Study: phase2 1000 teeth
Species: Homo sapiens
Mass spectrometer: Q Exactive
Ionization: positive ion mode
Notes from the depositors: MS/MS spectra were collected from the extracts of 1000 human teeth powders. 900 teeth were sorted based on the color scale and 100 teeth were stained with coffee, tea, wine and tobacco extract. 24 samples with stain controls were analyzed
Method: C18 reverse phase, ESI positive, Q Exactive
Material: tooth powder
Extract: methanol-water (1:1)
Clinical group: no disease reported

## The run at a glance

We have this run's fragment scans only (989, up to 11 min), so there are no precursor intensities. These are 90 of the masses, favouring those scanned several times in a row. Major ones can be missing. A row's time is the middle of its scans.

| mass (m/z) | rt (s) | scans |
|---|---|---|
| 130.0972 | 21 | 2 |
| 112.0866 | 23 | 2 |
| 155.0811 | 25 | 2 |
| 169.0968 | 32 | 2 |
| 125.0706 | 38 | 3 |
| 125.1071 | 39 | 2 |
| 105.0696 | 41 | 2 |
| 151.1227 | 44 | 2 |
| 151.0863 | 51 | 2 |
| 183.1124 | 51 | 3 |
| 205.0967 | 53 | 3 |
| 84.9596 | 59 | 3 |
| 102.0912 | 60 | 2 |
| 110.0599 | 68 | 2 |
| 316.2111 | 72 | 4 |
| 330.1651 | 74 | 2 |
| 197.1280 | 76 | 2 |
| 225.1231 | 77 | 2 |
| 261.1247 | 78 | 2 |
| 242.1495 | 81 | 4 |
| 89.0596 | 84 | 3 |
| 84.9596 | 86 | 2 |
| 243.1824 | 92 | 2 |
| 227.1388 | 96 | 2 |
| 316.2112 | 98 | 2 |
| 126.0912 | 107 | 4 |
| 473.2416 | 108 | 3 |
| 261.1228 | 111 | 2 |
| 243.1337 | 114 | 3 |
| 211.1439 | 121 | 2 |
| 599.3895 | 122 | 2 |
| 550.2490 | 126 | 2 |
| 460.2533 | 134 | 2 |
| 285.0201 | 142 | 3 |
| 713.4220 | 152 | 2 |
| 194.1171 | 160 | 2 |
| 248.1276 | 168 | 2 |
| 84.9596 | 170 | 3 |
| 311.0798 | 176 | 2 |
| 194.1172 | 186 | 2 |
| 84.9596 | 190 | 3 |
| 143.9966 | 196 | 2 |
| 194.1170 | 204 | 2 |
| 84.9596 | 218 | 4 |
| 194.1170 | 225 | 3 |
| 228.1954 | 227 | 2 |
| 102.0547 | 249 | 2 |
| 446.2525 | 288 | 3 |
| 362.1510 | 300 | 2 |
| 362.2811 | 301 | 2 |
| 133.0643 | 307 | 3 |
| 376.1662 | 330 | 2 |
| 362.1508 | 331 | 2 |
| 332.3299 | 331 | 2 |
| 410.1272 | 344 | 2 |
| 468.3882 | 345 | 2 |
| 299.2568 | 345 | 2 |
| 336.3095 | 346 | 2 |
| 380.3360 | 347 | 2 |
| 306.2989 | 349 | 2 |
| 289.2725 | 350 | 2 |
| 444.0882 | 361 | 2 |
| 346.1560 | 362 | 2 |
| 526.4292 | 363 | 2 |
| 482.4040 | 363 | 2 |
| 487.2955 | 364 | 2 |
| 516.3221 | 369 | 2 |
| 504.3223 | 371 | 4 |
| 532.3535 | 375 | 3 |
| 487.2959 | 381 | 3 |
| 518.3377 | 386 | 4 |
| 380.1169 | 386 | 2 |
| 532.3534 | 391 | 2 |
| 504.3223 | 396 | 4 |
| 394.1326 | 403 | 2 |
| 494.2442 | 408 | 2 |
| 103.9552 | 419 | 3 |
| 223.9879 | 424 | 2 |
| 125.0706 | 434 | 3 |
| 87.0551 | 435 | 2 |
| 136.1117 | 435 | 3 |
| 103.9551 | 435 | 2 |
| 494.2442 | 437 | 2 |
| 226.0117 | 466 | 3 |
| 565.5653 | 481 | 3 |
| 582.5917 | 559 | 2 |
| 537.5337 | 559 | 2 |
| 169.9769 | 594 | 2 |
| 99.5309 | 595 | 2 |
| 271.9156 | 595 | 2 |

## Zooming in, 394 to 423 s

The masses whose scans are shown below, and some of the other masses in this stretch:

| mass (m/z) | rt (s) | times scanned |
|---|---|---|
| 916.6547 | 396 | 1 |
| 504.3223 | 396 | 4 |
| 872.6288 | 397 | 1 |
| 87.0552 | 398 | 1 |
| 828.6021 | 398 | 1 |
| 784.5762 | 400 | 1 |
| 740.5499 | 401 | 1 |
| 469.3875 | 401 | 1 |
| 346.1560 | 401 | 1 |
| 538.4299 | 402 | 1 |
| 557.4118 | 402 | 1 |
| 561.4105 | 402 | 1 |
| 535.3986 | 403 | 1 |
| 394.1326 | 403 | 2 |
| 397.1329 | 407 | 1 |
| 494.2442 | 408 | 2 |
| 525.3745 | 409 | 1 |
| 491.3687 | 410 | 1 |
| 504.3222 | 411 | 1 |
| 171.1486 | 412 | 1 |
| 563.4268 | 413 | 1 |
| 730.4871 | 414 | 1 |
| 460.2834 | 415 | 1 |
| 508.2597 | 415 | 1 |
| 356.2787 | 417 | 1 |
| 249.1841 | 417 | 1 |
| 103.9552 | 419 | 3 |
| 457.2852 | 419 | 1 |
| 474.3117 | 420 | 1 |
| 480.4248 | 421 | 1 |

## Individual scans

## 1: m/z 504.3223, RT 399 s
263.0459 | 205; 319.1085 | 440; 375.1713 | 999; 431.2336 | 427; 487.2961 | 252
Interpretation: [M+NH4]+ of C29H43O4P; best candidate, uncertain: CC(C)(C)c1cc2c(c(C(C)(C)C)c1)OP(=O)(O)Oc1c(cc(C(C)(C)C)cc1C(C)(C)C)C2.
Peak assignments: 487.2961 = C29H44O4P+ (NH3 lost); 431.2336 = C25H36O4P+ (C4H11N lost); 375.1713 = C21H28O4P+; 319.1085 = C17H20O4P+; 263.0459 = C13H12O4P+
Possible structures for C29H43O4P [M+NH4]+ (probability): CC(C)(C)c1cc2c(c(C(C)(C)C)c1)OP(=O)(O)Oc1c(cc(C(C)(C)C)cc1C(C)(C)C)C2, p=0.63; not listed, p=0.37

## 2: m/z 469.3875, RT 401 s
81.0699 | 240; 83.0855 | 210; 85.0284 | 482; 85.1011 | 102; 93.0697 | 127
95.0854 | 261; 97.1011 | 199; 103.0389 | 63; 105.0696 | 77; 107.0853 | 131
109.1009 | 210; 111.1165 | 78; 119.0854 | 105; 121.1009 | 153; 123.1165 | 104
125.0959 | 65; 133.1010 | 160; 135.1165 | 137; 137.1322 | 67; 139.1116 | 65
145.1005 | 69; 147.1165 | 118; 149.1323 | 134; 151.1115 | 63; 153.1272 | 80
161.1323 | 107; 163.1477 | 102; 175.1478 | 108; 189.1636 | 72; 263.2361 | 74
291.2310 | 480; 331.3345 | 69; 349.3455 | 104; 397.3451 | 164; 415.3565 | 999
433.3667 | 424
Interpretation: Tentative composition C28H53O5+.
Peak assignments: 433.3667 = C28H49O3+ (2 H2O lost); 415.3565 = C28H47O2+ (3 H2O lost); 397.3451 = C28H45O+; 349.3455 = C24H45O+; 331.3345 = C24H43+; 263.2361 = C18H31O+; 189.1636 = C14H21+; 175.1478 = C13H19+; 163.1477 = C12H19+; 161.1323 = C12H17+; 153.1272 = C10H17O+; 151.1115 = C10H15O+; 149.1323 = C11H17+; 147.1165 = C11H15+; 145.1005 = C11H13+; 139.1116 = C9H15O+; 137.1322 = C10H17+; 135.1165 = C10H15+; 133.1010 = C10H13+; 125.0959 = C8H13O+; 123.1165 = C9H15+; 121.1009 = C9H13+; 119.0854 = C9H11+; 111.1165 = C8H15+; 109.1009 = C8H13+; 107.0853 = C8H11+; 105.0696 = C8H9+; 103.0389 = C4H7O3+; 97.1011 = C7H13+; 95.0854 = C7H11+; 93.0697 = C7H9+; 85.1011 = C6H13+; 85.0284 = C4H5O2+; 83.0855 = C6H11+; 81.0699 = C6H9+

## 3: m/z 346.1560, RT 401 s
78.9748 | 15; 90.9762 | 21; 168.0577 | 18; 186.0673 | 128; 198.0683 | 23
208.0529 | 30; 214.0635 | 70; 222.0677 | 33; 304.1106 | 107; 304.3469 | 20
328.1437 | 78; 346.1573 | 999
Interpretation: Tentative composition C19H25NO3P+.
Peak assignments: 346.1573 = C19H25NO3P+ precursor; 304.1106 = C16H19NO3P+ (C3H6 lost); 214.0635 = C9H13NO3P+
Possible structures for C19H26NO4P [M+H-H2O]+ (probability): COc1ccccc1C(O)P(=O)(OC(C)C)c1ccc(N(C)C)cc1, p=0.46; CCCOP(=O)(c1ccc(N(C)C)cc1)C(O)c1ccccc1OC, p=0.04; not listed, p=0.50

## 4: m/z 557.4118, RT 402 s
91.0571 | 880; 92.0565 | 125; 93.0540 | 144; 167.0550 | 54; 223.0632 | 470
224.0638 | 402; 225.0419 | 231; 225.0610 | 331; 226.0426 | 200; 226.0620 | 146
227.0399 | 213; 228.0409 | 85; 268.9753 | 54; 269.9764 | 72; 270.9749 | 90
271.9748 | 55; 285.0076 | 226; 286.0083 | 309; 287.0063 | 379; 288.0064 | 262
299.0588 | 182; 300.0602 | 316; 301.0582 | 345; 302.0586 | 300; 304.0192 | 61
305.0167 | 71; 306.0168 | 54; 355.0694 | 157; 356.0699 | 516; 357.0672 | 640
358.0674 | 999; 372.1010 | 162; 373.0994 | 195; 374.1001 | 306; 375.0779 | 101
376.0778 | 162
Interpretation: By mass alone: 93.0540 C3H9O3+.

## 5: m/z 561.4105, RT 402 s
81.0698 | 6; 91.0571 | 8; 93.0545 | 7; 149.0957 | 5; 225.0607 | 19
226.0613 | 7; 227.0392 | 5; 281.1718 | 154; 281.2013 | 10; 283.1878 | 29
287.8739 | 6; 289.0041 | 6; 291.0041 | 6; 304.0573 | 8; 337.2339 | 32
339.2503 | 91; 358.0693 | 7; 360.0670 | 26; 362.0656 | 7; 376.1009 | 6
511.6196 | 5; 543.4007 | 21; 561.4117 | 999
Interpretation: Likely formula C32H58O6 ([M+Na]+, ion C32H58NaO6+). Another ion of the same compound would help confirm this.
Peak assignments: 561.4117 = C32H58NaO6+ precursor; 543.4007 = C32H56NaO5+ (H2O lost); 339.2503 = C18H36NaO4+; 337.2339 = C18H34NaO4+; 283.1878 = C14H28NaO4+; 281.1718 = C14H26NaO4+; 93.0545 = C3H9O3+; 81.0698 = C6H9+

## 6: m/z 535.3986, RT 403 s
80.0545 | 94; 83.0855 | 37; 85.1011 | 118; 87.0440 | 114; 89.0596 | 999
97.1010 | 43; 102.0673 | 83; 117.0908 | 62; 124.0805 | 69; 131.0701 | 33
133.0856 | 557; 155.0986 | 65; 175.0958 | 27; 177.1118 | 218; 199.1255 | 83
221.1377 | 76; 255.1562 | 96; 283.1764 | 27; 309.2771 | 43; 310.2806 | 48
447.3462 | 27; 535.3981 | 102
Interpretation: Tentative composition C30H56NaO6+. A better scan would help confirm this.
Peak assignments: 535.3981 = C30H56NaO6+ precursor; 255.1562 = C12H24NaO4+; 117.0908 = C6H13O2+; 97.1010 = C7H13+; 87.0440 = C4H7O2+; 85.1011 = C6H13+

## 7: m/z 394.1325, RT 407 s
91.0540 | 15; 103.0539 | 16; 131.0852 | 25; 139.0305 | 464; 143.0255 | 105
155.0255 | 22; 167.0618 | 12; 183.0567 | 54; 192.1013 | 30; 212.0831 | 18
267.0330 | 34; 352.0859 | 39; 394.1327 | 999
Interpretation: Formula candidates: C21H26Cl2NO2+, score 0.69. Top candidate: [M+H]+ of C21H25Cl2NO2. Assuming C21H26Cl2NO2+: peaks explained: 352.0859 C18H20Cl2NO2+, 267.0330 C14H13Cl2O+, 192.1013 C11H14NO2+, 183.0567 C10H12ClO+, 155.0255 C8H8ClO+, 143.0255 C7H8ClO+, 139.0305 C8H8Cl+, 131.0852 C10H11+.

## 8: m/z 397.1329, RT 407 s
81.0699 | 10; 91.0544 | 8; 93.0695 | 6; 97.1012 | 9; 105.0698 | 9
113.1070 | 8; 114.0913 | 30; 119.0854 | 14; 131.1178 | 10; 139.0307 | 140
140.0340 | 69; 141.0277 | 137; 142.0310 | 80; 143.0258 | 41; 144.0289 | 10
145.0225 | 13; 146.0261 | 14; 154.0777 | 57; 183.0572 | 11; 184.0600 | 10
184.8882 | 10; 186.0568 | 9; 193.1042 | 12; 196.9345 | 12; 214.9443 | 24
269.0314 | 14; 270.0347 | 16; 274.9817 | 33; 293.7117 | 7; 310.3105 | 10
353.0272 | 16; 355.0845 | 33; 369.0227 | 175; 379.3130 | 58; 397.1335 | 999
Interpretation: By mass alone: 131.1178 C6H15N2O+, 119.0854 C9H11+, 114.0913 C6H12NO+, 105.0698 C8H9+, 97.1012 C7H13+, 81.0699 C6H9+.

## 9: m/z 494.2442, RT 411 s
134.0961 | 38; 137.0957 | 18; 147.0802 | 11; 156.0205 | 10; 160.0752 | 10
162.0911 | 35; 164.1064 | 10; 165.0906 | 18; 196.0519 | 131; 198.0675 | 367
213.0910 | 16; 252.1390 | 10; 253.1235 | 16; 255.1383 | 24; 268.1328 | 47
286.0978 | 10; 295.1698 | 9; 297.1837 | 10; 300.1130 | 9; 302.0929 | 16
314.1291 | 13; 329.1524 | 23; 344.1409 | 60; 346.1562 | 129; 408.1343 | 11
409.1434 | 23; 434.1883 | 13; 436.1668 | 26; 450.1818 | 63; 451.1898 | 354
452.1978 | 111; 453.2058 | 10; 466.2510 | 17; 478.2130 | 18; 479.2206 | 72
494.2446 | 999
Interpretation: Formula candidates: C29H37NO4P+, score 0.13. Precursor loses C3H6 to 452.1978. By mass alone: 134.0961 C9H12N+.

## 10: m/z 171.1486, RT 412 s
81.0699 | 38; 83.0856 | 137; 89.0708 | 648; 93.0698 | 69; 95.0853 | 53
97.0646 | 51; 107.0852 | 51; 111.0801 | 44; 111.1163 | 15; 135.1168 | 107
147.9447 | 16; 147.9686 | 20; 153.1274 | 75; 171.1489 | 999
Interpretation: Likely formula C9H18N2O ([M+H]+, ion C9H19N2O+).
Peak assignments: 171.1489 = C9H19N2O+ precursor; 111.0801 = C7H11O+ (C2H8N2 lost); 107.0852 = C8H11+; 97.0646 = C6H9O+ (C3H10N2 lost); 95.0853 = C7H11+ (C2H8N2O lost); 93.0698 = C7H9+; 89.0708 = C3H9N2O+ (C6H10 lost); 83.0856 = C6H11+ (C3H8N2O lost); 81.0699 = C6H9+ (C3H10N2O lost)
Possible structures for C9H18N2O [M+H]+ (probability): 3-Cyclohexyl-1,1-dimethylurea, CN(C)C(=O)NC1CCCCC1, p=0.24; 1-Cyclohexyl-3-ethylurea, CCNC(=O)NC1CCCCC1, p=0.05; not listed, p=0.71

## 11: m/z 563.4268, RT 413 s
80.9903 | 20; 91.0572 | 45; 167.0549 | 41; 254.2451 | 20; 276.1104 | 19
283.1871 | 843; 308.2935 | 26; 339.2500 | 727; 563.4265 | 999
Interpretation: Likely formula C32H60O6 ([M+Na]+, ion C32H60NaO6+). Another ion of the same compound would help confirm this.
Peak assignments: 563.4265 = C32H60NaO6+ precursor; 339.2500 = C18H36NaO4+; 283.1871 = C14H28NaO4+; 167.0549 = C5H11O6+

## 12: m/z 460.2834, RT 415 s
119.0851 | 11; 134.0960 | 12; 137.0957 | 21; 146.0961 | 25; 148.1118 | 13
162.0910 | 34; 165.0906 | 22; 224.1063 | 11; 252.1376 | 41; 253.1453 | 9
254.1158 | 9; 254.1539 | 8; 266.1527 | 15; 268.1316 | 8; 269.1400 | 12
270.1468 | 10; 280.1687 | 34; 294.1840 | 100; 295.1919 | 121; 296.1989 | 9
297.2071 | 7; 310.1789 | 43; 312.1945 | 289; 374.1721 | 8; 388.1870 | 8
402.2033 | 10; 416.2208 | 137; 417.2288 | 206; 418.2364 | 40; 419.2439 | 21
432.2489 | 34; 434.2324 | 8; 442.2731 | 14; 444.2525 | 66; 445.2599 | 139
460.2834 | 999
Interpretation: Tentative composition C30H38NO3+. A better scan would help confirm this.
Peak assignments: 460.2834 = C30H38NO3+ precursor; 445.2599 = C29H35NO3+•; 444.2525 = C29H34NO3+ (CH4 lost); 442.2731 = C30H36NO2+ (H2O lost); 418.2364 = C27H32NO3+ (C3H6 lost); 417.2288 = C27H31NO3+•; 416.2208 = C27H30NO3+ (C3H8 lost); 312.1945 = C20H26NO2+; 310.1789 = C20H24NO2+; 295.1919 = C20H25NO+•; 294.1840 = C20H24NO+; 280.1687 = C19H22NO+; 266.1527 = C18H20NO+; 252.1376 = C17H18NO+; 165.0906 = C10H13O2+; 162.0910 = C10H12NO+; 148.1118 = C10H14N+; 146.0961 = C10H12N+; 137.0957 = C9H13O+; 134.0960 = C9H12N+

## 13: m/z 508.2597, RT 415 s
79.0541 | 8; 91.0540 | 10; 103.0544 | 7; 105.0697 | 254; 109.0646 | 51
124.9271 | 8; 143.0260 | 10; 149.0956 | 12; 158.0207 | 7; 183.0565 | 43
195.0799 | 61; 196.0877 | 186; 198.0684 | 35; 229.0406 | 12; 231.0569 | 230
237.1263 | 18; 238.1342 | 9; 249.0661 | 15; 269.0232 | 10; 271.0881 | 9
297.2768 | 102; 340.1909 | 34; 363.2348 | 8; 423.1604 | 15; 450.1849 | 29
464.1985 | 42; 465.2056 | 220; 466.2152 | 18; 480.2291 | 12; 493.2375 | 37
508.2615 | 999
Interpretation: Formula candidates: C30H39NO4P+, score 0.71. Top candidate: [M+H]+ of C30H38NO4P. Assuming C30H39NO4P+: fragments: 480.2291 C28H35NO4P+, 466.2152 C27H33NO4P+, 464.1985 C27H31NO4P+, 249.0661 C13H14O3P+, 237.1263 C17H17O+, 195.0799 C14H11O+, 149.0956 C10H13O+, 109.0646 C7H9O+, 105.0697 C8H9+.

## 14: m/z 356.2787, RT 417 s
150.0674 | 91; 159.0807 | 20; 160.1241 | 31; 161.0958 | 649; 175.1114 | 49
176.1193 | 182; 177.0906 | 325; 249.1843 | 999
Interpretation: Tentative composition C20H38NO4+.
Peak assignments: 177.0906 = C11H13O2+; 176.1193 = C12H16O+•; 175.1114 = C12H15O+; 161.0958 = C11H13O+

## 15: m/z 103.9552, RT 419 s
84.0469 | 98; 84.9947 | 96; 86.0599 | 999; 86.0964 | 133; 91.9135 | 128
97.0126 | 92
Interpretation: Unknown.

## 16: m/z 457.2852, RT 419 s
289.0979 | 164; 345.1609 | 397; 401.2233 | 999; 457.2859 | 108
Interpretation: Likely formula C28H41O3P ([M+H]+, ion C28H42O3P+).
Peak assignments: 457.2859 = C28H42O3P+ precursor; 401.2233 = C24H34O3P+ (C4H8 lost); 345.1609 = C20H26O3P+; 289.0979 = C16H18O3P+
Possible structures for C28H41O3P [M+H]+ (probability): CC(C)(C)c1cc(C(C)(C)C)c2op(O)oc3c(C(C)(C)C)cc(C(C)(C)C)cc3c2c1, p=0.27; not listed, p=0.73

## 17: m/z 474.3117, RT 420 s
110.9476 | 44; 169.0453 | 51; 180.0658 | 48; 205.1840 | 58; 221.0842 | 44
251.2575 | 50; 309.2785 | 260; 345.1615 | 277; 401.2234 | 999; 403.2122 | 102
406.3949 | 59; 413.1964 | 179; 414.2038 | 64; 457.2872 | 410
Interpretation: Elutes with scan 16, and together they fit one molecule, C28H41O3P, as [M+H]+ there and [M+NH4]+ here. So this ion is probably C28H45NO3P+.
Peak assignments: 457.2872 = C28H42O3P+ (NH3 lost); 401.2234 = C24H34O3P+ (C4H11N lost); 345.1615 = C20H26O3P+

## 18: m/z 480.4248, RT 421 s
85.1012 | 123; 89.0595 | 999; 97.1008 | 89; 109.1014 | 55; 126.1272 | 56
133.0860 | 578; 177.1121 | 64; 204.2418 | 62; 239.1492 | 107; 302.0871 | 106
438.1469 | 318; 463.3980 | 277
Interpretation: [M+NH4]+ of C26H54O6; a weak lead is 2-[2-[2-[2-(2-hexadecoxyethoxy)ethoxy]ethoxy]ethoxy]ethanol, CCCCCCCCCCCCCCCCOCCOCCOCCOCCOCCO or something close to it. Class: Organooxygen compounds.
Peak assignments: 463.3980 = C26H55O6+ (NH3 lost); 239.1492 = C10H23O6+; 109.1014 = C8H13+; 97.1008 = C7H13+; 85.1012 = C6H13+

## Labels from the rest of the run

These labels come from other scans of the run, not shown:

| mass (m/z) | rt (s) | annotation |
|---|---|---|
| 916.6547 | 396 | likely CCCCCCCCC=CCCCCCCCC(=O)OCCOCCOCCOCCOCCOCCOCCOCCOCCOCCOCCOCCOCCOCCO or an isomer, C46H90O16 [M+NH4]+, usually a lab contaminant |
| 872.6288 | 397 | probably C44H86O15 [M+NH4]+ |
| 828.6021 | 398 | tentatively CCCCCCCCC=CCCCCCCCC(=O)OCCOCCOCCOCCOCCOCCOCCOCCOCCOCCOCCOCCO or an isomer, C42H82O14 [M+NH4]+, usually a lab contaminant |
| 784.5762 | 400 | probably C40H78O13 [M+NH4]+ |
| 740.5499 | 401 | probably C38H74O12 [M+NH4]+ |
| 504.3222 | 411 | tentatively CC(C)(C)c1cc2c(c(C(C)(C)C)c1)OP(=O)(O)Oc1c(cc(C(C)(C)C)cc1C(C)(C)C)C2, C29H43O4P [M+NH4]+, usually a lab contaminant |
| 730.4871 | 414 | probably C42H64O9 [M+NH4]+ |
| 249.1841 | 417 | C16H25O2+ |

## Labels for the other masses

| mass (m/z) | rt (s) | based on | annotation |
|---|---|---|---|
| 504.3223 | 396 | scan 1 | tentatively CC(C)(C)c1cc2c(c(C(C)(C)C)c1)OP(=O)(O)Oc1c(cc(C(C)(C)C)cc1C(C)(C)C)C2, C29H43O4P [M+NH4]+, usually a lab contaminant |
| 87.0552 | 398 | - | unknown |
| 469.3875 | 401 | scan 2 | tentatively C28H53O5+ |
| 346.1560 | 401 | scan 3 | tentatively C19H25NO3P+ |
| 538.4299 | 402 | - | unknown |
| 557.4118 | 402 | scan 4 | unknown |
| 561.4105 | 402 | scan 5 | probably C32H58O6 [M+Na]+ |
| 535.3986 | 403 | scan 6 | tentatively C30H56NaO6+ |
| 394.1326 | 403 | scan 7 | unknown |
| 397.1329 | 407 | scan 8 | unknown |
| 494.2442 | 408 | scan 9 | unknown |
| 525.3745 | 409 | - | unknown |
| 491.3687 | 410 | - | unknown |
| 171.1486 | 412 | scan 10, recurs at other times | probably C9H18N2O [M+H]+ (perhaps background, or a peak's tail) |
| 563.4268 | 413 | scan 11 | probably C32H60O6 [M+Na]+ |
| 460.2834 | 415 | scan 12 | tentatively C30H38NO3+ |
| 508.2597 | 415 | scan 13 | unknown |
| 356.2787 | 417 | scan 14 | tentatively C20H38NO4+ |
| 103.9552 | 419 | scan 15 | unknown |
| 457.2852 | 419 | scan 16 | probably C28H41O3P [M+H]+ |
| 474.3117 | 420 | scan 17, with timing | probably [M+NH4]+ of the molecule that gives 457.2852 (C28H41O3P) |
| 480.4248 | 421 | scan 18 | tentatively 2-[2-[2-[2-(2-hexadecoxyethoxy)ethoxy]ethoxy]ethoxy]ethanol or an isomer, C26H54O6 [M+NH4]+, usually a lab contaminant |

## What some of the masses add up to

- At 419 s, 2 masses probably come from one molecule, C28H41O3P: 457.2852 [M+H]+ and 474.3117 [M+NH4]+.